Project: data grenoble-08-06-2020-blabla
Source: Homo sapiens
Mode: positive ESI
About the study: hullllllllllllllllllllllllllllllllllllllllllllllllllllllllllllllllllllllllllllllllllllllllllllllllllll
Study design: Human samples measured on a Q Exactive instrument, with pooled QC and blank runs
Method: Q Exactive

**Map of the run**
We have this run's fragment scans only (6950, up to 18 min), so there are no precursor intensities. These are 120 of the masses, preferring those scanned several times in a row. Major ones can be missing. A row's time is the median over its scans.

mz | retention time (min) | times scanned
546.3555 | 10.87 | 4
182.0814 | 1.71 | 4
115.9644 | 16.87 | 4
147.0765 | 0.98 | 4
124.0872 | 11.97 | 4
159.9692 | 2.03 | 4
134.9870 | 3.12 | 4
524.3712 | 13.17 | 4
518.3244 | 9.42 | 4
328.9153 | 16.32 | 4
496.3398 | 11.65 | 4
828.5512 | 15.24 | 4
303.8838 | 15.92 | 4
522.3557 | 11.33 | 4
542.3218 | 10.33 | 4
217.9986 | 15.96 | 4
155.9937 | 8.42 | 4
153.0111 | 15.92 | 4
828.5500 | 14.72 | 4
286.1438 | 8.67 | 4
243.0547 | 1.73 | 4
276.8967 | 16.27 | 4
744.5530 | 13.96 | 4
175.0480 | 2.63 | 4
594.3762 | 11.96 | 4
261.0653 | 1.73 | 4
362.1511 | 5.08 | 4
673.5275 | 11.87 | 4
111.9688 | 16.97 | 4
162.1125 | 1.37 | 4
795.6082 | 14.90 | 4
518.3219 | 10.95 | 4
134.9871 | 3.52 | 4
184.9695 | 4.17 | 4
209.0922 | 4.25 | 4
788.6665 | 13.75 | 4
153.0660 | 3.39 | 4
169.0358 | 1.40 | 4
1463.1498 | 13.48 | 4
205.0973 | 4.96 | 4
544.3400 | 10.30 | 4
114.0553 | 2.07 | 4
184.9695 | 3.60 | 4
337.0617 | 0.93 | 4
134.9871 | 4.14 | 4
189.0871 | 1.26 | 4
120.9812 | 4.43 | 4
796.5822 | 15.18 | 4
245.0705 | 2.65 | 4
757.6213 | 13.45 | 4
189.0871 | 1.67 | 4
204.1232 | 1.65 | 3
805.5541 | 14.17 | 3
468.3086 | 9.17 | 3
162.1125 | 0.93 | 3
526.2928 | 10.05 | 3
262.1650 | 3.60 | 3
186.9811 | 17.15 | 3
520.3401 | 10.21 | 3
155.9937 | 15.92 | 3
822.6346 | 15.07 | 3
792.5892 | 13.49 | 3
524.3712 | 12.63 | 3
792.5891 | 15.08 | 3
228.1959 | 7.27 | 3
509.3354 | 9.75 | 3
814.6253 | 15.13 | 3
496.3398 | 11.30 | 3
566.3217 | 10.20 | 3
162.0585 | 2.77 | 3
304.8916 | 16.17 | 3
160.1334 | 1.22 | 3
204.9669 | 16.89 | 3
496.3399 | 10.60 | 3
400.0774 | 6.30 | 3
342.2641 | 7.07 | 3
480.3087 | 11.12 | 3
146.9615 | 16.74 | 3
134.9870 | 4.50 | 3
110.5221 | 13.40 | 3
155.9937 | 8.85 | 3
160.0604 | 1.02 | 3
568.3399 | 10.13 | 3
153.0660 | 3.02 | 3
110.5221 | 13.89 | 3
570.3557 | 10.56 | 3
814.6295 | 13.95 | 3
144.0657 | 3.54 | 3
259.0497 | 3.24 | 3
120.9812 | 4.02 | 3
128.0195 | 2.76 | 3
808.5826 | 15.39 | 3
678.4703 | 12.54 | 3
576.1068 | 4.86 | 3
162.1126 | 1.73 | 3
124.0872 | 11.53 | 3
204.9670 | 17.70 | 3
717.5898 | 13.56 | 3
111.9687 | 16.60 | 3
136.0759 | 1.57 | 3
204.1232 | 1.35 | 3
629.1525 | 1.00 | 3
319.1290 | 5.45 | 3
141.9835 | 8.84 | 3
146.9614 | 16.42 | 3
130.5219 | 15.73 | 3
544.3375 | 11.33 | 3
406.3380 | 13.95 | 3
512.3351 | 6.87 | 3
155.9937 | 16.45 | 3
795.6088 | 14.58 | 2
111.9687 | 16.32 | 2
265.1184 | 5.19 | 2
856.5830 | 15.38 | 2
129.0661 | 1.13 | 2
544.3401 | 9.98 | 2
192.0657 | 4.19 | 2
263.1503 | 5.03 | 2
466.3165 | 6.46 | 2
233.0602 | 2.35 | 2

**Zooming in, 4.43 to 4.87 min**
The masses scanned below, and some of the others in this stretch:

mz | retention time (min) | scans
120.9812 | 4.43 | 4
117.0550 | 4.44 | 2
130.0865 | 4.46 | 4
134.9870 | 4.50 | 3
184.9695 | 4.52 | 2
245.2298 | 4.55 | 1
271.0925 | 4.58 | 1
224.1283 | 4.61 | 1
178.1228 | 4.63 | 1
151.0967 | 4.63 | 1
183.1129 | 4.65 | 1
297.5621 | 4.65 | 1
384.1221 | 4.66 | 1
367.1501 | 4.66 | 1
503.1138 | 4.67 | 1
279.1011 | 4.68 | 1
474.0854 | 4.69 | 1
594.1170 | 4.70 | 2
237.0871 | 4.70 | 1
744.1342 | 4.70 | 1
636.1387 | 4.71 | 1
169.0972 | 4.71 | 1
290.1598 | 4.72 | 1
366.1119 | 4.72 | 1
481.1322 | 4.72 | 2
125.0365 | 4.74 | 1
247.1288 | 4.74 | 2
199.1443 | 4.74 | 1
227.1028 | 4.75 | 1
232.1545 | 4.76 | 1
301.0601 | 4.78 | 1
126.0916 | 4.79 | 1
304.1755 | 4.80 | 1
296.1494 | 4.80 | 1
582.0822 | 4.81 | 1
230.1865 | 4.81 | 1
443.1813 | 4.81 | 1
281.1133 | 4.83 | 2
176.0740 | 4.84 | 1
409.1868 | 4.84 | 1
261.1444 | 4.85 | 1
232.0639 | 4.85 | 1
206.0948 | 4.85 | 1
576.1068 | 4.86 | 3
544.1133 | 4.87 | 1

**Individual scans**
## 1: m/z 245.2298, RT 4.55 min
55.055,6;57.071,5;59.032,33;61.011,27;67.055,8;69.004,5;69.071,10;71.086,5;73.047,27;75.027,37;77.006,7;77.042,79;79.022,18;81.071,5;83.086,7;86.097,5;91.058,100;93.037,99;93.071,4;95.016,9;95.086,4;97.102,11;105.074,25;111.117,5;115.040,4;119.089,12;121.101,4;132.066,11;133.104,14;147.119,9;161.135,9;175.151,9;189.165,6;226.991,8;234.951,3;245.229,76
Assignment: No annotation.

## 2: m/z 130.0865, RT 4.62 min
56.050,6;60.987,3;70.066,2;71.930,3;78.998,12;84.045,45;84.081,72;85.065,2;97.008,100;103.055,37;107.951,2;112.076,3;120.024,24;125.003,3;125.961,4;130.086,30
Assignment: Composition C6H12NO2+; not identified further. Some main peaks are unassigned, so the spectrum may be mixed.

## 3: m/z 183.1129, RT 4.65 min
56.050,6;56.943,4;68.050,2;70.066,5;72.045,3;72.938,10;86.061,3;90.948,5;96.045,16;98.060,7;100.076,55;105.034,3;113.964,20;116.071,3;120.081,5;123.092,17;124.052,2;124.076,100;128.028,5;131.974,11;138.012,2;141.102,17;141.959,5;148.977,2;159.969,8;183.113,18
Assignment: Composition C9H15N2O2+; not identified further. (p = 0.97).
Annotated peaks:
56.050: C3H6N+ loss of C6H9NO2
70.066: C4H8N+ loss of C5H7NO2
96.045: C5H6NO+ loss of C4H9NO
98.060: C5H8NO+ loss of C4H7NO
100.076: C5H10NO+ loss of C4H5NO
120.081: C8H10N+ loss of CH5NO2
123.092: C7H11N2+ loss of C2H4O2
124.076: C7H10NO+ loss of C2H5NO
141.102: C7H13N2O+ loss of C2H2O
183.113: C9H15N2O2+ (precursor)
Chance of each structure for C9H14N2O2 [M+H]+:
CC(=O)NCCCN1CC=CC1=O (in silico), p=0.09
CC#CC(=O)NCCCNC(C)=O (in silico), p=0.04
other, p=0.87

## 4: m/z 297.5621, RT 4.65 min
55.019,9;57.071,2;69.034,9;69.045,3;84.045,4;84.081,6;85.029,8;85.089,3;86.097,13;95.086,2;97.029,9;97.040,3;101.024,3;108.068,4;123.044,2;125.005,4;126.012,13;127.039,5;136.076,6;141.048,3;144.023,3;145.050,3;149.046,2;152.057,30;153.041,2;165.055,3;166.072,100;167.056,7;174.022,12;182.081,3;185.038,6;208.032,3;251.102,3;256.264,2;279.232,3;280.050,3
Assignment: Low-mass fragments fit 97.029 C5H5O2+, 86.097 C5H12N+, 85.029 C4H5O2+, 84.081 C5H10N+, 69.034 C4H5O+.

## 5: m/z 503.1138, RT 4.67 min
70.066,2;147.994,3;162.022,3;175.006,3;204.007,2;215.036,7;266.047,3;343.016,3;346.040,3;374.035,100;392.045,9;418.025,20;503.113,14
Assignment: Composition C19H24N6NaO5S2+; not identified further.

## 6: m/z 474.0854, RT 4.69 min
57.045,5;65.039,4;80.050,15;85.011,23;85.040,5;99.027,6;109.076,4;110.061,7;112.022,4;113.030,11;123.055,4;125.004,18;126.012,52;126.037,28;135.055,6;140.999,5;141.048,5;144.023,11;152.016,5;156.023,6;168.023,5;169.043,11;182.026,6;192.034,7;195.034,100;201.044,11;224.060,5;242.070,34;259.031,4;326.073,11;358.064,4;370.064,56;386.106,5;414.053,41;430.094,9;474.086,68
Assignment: Low-mass fragments fit 135.055 C7H7N2O+, 110.061 C6H8NO+, 80.050 C5H6N+, 57.045 C2H5N2+.

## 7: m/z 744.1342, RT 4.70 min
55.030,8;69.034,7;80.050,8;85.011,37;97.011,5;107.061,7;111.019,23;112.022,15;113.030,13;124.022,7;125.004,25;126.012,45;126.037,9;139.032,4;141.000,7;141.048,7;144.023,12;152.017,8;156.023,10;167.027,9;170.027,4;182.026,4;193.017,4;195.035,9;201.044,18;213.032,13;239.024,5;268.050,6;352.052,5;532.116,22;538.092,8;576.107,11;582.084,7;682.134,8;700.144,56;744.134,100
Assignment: Mass differences fit C6H10O5 to 582.084. Low-mass fragments fit 111.019 C4H3N2O2+, 107.061 C6H7N2+, 80.050 C5H6N+, 69.034 C4H5O+.

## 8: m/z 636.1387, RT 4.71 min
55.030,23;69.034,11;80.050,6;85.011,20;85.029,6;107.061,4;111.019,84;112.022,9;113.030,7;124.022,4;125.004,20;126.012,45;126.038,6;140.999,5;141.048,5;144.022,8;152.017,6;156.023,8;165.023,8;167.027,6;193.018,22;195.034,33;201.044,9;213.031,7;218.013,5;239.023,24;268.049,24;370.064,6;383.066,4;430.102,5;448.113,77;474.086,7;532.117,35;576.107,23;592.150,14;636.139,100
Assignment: Low-mass fragments fit 111.019 C4H3N2O2+, 85.029 C4H5O2+, 80.050 C5H6N+, 69.034 C4H5O+.

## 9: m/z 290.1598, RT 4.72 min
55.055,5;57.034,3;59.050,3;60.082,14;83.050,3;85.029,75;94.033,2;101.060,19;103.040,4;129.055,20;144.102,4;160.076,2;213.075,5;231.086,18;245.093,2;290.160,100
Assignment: A weak lead: CAR 6:1;O2, C13H23NO6, [M+H]+. (p = 0.76).
Annotated peaks:
55.055: C4H7+
60.082: C3H10N+
85.029: C4H5O2+
101.060: C5H9O2+ loss of C8H15NO4
103.040: C4H7O3+ loss of C9H17NO3
129.055: C6H9O3+ loss of C7H15NO3
144.102: C7H14NO2+ loss of C6H10O4
290.160: C13H24NO6+ (precursor)

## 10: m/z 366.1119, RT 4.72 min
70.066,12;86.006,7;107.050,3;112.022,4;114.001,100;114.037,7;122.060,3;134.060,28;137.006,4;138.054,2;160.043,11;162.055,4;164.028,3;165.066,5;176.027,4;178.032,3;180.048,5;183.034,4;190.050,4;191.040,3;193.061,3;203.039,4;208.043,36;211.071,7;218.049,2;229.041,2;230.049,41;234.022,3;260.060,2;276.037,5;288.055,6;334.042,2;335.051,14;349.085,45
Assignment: [M+H]+ of C16H19N3O5S; probably Amoxicillin, CC1(C)SC2C(NC(=O)C(N)c3ccc(O)cc3)C(=O)N2C1C(=O)O or a near isomer. (p = 0.82).
Annotated peaks:
70.066: C4H8N+
86.006: C3H4NS+
112.022: C5H6NS+
114.001: C4H4NOS+
114.037: C5H8NS+
134.060: C8H8NO+
137.006: C7H5OS+
160.043: C6H10NO2S+
162.055: C9H8NO2+
165.066: C8H9N2O2+
180.048: C9H10NOS+ loss of C7H10N2O4
203.039: C8H11O4S+ loss of C8H9N3O
208.043: C10H10NO2S+ loss of C6H10N2O3
230.049: C9H12NO4S+ loss of C7H8N2O

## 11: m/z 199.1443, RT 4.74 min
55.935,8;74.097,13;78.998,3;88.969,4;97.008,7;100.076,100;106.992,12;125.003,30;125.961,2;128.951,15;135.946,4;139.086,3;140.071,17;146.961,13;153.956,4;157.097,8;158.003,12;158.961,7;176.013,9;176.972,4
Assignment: Composition C10H19N2O2+; not identified further. (p = 0.98).
Annotated peaks:
74.097: C4H12N+ loss of C6H7NO2
100.076: C5H10NO+ loss of C5H9NO
140.071: C7H10NO2+ loss of C3H9N
157.097: C7H13N2O2+ loss of C3H6

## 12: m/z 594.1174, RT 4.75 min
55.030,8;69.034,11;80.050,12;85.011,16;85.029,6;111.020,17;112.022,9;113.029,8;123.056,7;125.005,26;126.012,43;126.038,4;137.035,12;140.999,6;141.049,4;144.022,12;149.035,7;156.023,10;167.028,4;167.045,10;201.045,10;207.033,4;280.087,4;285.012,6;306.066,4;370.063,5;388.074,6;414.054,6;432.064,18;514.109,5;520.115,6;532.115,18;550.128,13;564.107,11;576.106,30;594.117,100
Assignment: Composition C20H28N5O12S2+; not identified further. This ion alone may not settle the call. (p = 0.90).
Annotated peaks:
55.030: C2H3N2+
69.034: C4H5O+
80.050: C5H6N+
85.011: C4H5S+
85.029: C4H5O2+
111.020: C4H3N2O2+
112.022: C5H6NS+
123.056: C6H7N2O+
125.005: C4H3N3S+•
126.012: C4H4N3S+
126.038: C6H8NS+
137.035: C6H5N2O2+
140.999: C4H3N3OS+•
141.049: C6H9N2S+
144.022: C4H6N3OS+
149.035: C7H5N2O2+
156.023: C5H6N3OS+
167.028: C7H7N2OS+
167.045: C7H7N2O3+
207.033: C7H11O5S+
306.066: C11H16NO7S+
514.109: C19H24N5O8S2+ loss of CH4O4
550.128: C19H28N5O10S2+ loss of CO2
564.107: C19H26N5O11S2+ loss of CH2O
594.117: C20H28N5O12S2+ (precursor)

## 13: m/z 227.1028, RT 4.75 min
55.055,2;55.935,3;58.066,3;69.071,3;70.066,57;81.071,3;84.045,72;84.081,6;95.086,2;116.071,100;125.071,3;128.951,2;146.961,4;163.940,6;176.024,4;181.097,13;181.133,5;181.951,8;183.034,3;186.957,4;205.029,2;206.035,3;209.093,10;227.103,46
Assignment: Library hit: PyroGlu-Pro; C10H14N2O4; [M+H]+; O=C1CCC(C(=O)N2CCCC2C(=O)O)N1.
Annotated peaks:
70.066: C4H8N+ pyrrolinium (proline/pyrrolidine immonium)
84.045: C4H6NO+ from *C1CCC(=O)N1
84.081: C5H10N+ loss of C5H5NO4
116.071: C5H10NO2+ loss of C5H5NO2
125.071: C6H9N2O+ loss of C4H6O3
181.097: C9H13N2O2+ loss of CH2O2
209.093: C10H13N2O3+ loss of H2O
227.103: C10H15N2O4+ (precursor)

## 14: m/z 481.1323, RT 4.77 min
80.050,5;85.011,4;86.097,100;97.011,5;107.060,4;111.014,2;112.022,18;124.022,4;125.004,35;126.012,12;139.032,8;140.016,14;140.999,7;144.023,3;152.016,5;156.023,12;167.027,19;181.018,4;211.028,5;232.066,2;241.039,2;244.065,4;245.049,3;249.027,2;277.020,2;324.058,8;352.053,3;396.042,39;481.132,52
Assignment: Composition C19H25N6O5S2+; not identified further. (p = 1.00).
Annotated peaks:
80.050: C5H6N+
85.011: C4H5S+
86.097: C5H12N+
97.011: C5H5S+
112.022: C5H6NS+
125.004: C4H3N3S+•
126.012: C4H4N3S+
139.032: C6H7N2S+
140.016: C6H6NOS+
156.023: C5H6N3OS+
167.027: C7H7N2OS+
481.132: C19H25N6O5S2+ (precursor)

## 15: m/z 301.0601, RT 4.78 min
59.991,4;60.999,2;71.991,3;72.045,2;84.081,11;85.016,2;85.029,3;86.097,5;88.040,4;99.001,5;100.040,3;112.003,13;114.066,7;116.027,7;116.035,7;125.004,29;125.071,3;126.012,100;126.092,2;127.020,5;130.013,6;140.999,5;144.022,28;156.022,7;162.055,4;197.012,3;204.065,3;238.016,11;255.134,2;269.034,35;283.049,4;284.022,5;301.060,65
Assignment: C10H13N4O5S+; most likely C10H12N4O5S as [M+H]+. No structure assigned. (p = 0.92).
Annotated peaks:
84.081: C5H10N+
99.001: C3H3N2S+
112.003: C4H2NO3+ loss of C6H11N3O2S
114.066: C4H8N3O+ loss of C6H5NO4S
116.027: C3H6N3S+ loss of C7H7NO5
116.035: C4H6NO3+ loss of C6H7N3O2S
125.004: C4H3N3S+•
126.012: C4H4N3S+ loss of C6H9NO5
130.013: C4H4NO4+ loss of C6H9N3OS
144.022: C4H6N3OS+ loss of C6H7NO4
162.055: C9H8NO2+ loss of CH5N3O3S
238.016: C8H6N4O3S+•
301.060: C10H13N4O5S+ (precursor)

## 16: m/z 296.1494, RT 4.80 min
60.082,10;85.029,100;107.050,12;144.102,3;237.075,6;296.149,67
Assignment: Composition C15H22NO5+; not identified further. (p = 1.00).
Annotated peaks:
60.082: C3H10N+
85.029: C4H5O2+
107.050: C7H7O+ loss of C8H15NO4
296.149: C15H22NO5+ (precursor)
Chance of each structure for C15H21NO5 [M+H]+:
4-hydroxyphenylacetoylcarnitine, C[N+](C)(C)CC(CC(=O)[O-])OC(=O)Cc1ccc(O)cc1, p=0.28
C[N+](C)(C)CC(CC(=O)[O-])OC(=O)Cc1cccc(O)c1 (in silico), p=0.03
other, p=0.69

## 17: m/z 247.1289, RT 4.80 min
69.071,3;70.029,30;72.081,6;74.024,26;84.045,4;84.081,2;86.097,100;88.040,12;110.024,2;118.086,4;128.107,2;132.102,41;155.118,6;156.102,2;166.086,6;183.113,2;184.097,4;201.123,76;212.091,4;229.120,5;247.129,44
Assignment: C10H19N2O5+; most likely C10H18N2O5 as [M+H]+. No structure assigned. (p = 0.99).
Annotated peaks:
70.029: C3H4NO+ loss of C7H15NO4
72.081: C4H10N+ loss of C6H9NO5
74.024: C2H4NO2+ loss of C8H15NO3
86.097: C5H12N+ loss of C5H7NO5
88.040: C3H6NO2+ loss of C7H13NO3
132.102: C6H14NO2+ loss of C4H5NO3
155.118: C8H15N2O+ loss of C2H4O4
166.086: C9H12NO2+
201.123: C9H17N2O3+ loss of CH2O2
229.120: C10H17N2O4+ loss of H2O
247.129: C10H19N2O5+ (precursor)
Chance of each structure for C10H18N2O5 [M+H]+:
beta-Aspartylleucine, CC(C)CC(NC(=O)CC(N)C(=O)O)C(=O)O, p=0.43
Asp-Ile, CCC(C)C(NC(=O)C(N)CC(=O)O)C(=O)O, p=0.03
other, p=0.54

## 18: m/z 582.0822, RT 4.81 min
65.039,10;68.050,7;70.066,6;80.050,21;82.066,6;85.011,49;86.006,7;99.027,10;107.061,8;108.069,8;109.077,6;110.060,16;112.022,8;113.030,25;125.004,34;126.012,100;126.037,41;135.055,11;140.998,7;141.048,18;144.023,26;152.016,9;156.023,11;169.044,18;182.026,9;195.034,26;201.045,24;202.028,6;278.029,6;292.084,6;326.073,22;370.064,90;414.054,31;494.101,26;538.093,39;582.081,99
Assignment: Low-mass fragments fit 110.060 C6H8NO+, 109.077 C6H9N2+, 107.061 C6H7N2+, 82.066 C5H8N+, 80.050 C5H6N+, 70.066 C4H8N+, 68.050 C4H6N+, 65.039 C5H5+.

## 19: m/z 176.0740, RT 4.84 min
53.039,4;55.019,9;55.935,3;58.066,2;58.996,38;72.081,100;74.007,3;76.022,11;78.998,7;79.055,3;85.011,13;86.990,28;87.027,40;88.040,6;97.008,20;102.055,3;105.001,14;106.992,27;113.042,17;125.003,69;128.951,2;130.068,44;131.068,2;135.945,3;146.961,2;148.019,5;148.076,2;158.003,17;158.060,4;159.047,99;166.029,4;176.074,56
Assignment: C7H14NO2S+; most likely C7H13NO2S as [M+H]+. No structure assigned. (p = 0.98). Class: Carboxylic acids and derivatives.
Annotated peaks:
55.019: C3H3O+ loss of C4H11NOS
58.996: C2H3S+ loss of C5H11NO2
72.081: C4H10N+ loss of C3H4O2S
76.022: C2H6NS+ loss of C5H8O2
85.011: C4H5S+ loss of C3H9NO2
86.990: C3H3OS+ loss of C4H11NO
87.027: C4H7S+ loss of C3H7NO2
88.040: C3H6NO2+ loss of C4H8S
105.001: C3H5O2S+ loss of C4H9N
113.042: C6H9S+ loss of CH5NO2
130.068: C6H12NS+ loss of CH2O2
159.047: C7H11O2S+ loss of NH3
176.074: C7H14NO2S+ (precursor)
Chance of each structure for C7H13NO2S [M+H]+:
2-propyl-1,3-thiazolidine-4-carboxylic acid, CCCC1NC(C(=O)O)CS1, p=0.42
2-propan-2-yl-1,3-thiazolidine-4-carboxylic acid, CC(C)C1NC(C(=O)O)CS1, p=0.15
other, p=0.43

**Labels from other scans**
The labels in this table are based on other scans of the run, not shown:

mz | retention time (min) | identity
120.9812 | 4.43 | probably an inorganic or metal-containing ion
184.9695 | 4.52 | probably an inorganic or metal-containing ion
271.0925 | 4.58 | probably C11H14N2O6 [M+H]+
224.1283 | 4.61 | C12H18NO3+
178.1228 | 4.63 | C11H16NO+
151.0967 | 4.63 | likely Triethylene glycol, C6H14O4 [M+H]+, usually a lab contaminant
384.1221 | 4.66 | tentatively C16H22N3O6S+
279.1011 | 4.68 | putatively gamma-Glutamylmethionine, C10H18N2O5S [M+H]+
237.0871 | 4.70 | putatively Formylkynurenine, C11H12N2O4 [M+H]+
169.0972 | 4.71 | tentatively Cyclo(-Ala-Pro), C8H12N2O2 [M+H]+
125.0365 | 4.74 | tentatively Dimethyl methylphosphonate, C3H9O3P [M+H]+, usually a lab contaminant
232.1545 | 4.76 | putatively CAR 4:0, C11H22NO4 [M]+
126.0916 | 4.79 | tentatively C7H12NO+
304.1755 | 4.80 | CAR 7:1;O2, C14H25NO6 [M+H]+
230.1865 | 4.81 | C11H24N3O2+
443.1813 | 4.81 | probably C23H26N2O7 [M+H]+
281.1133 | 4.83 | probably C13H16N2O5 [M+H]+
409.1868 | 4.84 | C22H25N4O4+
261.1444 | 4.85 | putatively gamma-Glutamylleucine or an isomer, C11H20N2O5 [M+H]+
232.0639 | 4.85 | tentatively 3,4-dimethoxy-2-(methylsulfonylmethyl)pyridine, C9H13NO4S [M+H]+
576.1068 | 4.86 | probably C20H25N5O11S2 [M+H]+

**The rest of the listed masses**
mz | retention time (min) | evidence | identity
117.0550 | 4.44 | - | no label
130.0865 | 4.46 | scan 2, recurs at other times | probably C6H12NO2+ (the spectrum may be mixed) (perhaps background, or a peak's tail)
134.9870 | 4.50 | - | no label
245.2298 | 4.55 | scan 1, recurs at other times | no label (perhaps background, or a peak's tail)
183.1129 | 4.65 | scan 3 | C9H15N2O2+
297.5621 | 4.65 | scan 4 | no label
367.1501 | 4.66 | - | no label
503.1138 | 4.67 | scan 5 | probably C19H24N6NaO5S2+
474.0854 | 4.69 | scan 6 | no label
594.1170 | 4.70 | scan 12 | probably C20H28N5O12S2+
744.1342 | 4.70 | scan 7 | no label
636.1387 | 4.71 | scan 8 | no label
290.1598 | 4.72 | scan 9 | tentatively CAR 6:1;O2, C13H23NO6 [M+H]+
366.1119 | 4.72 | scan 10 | likely Amoxicillin or an isomer, C16H19N3O5S [M+H]+
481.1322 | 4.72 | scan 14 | C19H25N6O5S2+
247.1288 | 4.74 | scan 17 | probably C10H18N2O5 [M+H]+
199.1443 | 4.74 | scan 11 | C10H19N2O2+
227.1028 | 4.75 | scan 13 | putatively PyroGlu-Pro, C10H14N2O4 [M+H]+
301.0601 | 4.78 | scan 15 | probably C10H12N4O5S [M+H]+
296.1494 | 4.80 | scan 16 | C15H22NO5+
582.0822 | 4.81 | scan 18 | no label
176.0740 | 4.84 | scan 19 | probably C7H13NO2S [M+H]+
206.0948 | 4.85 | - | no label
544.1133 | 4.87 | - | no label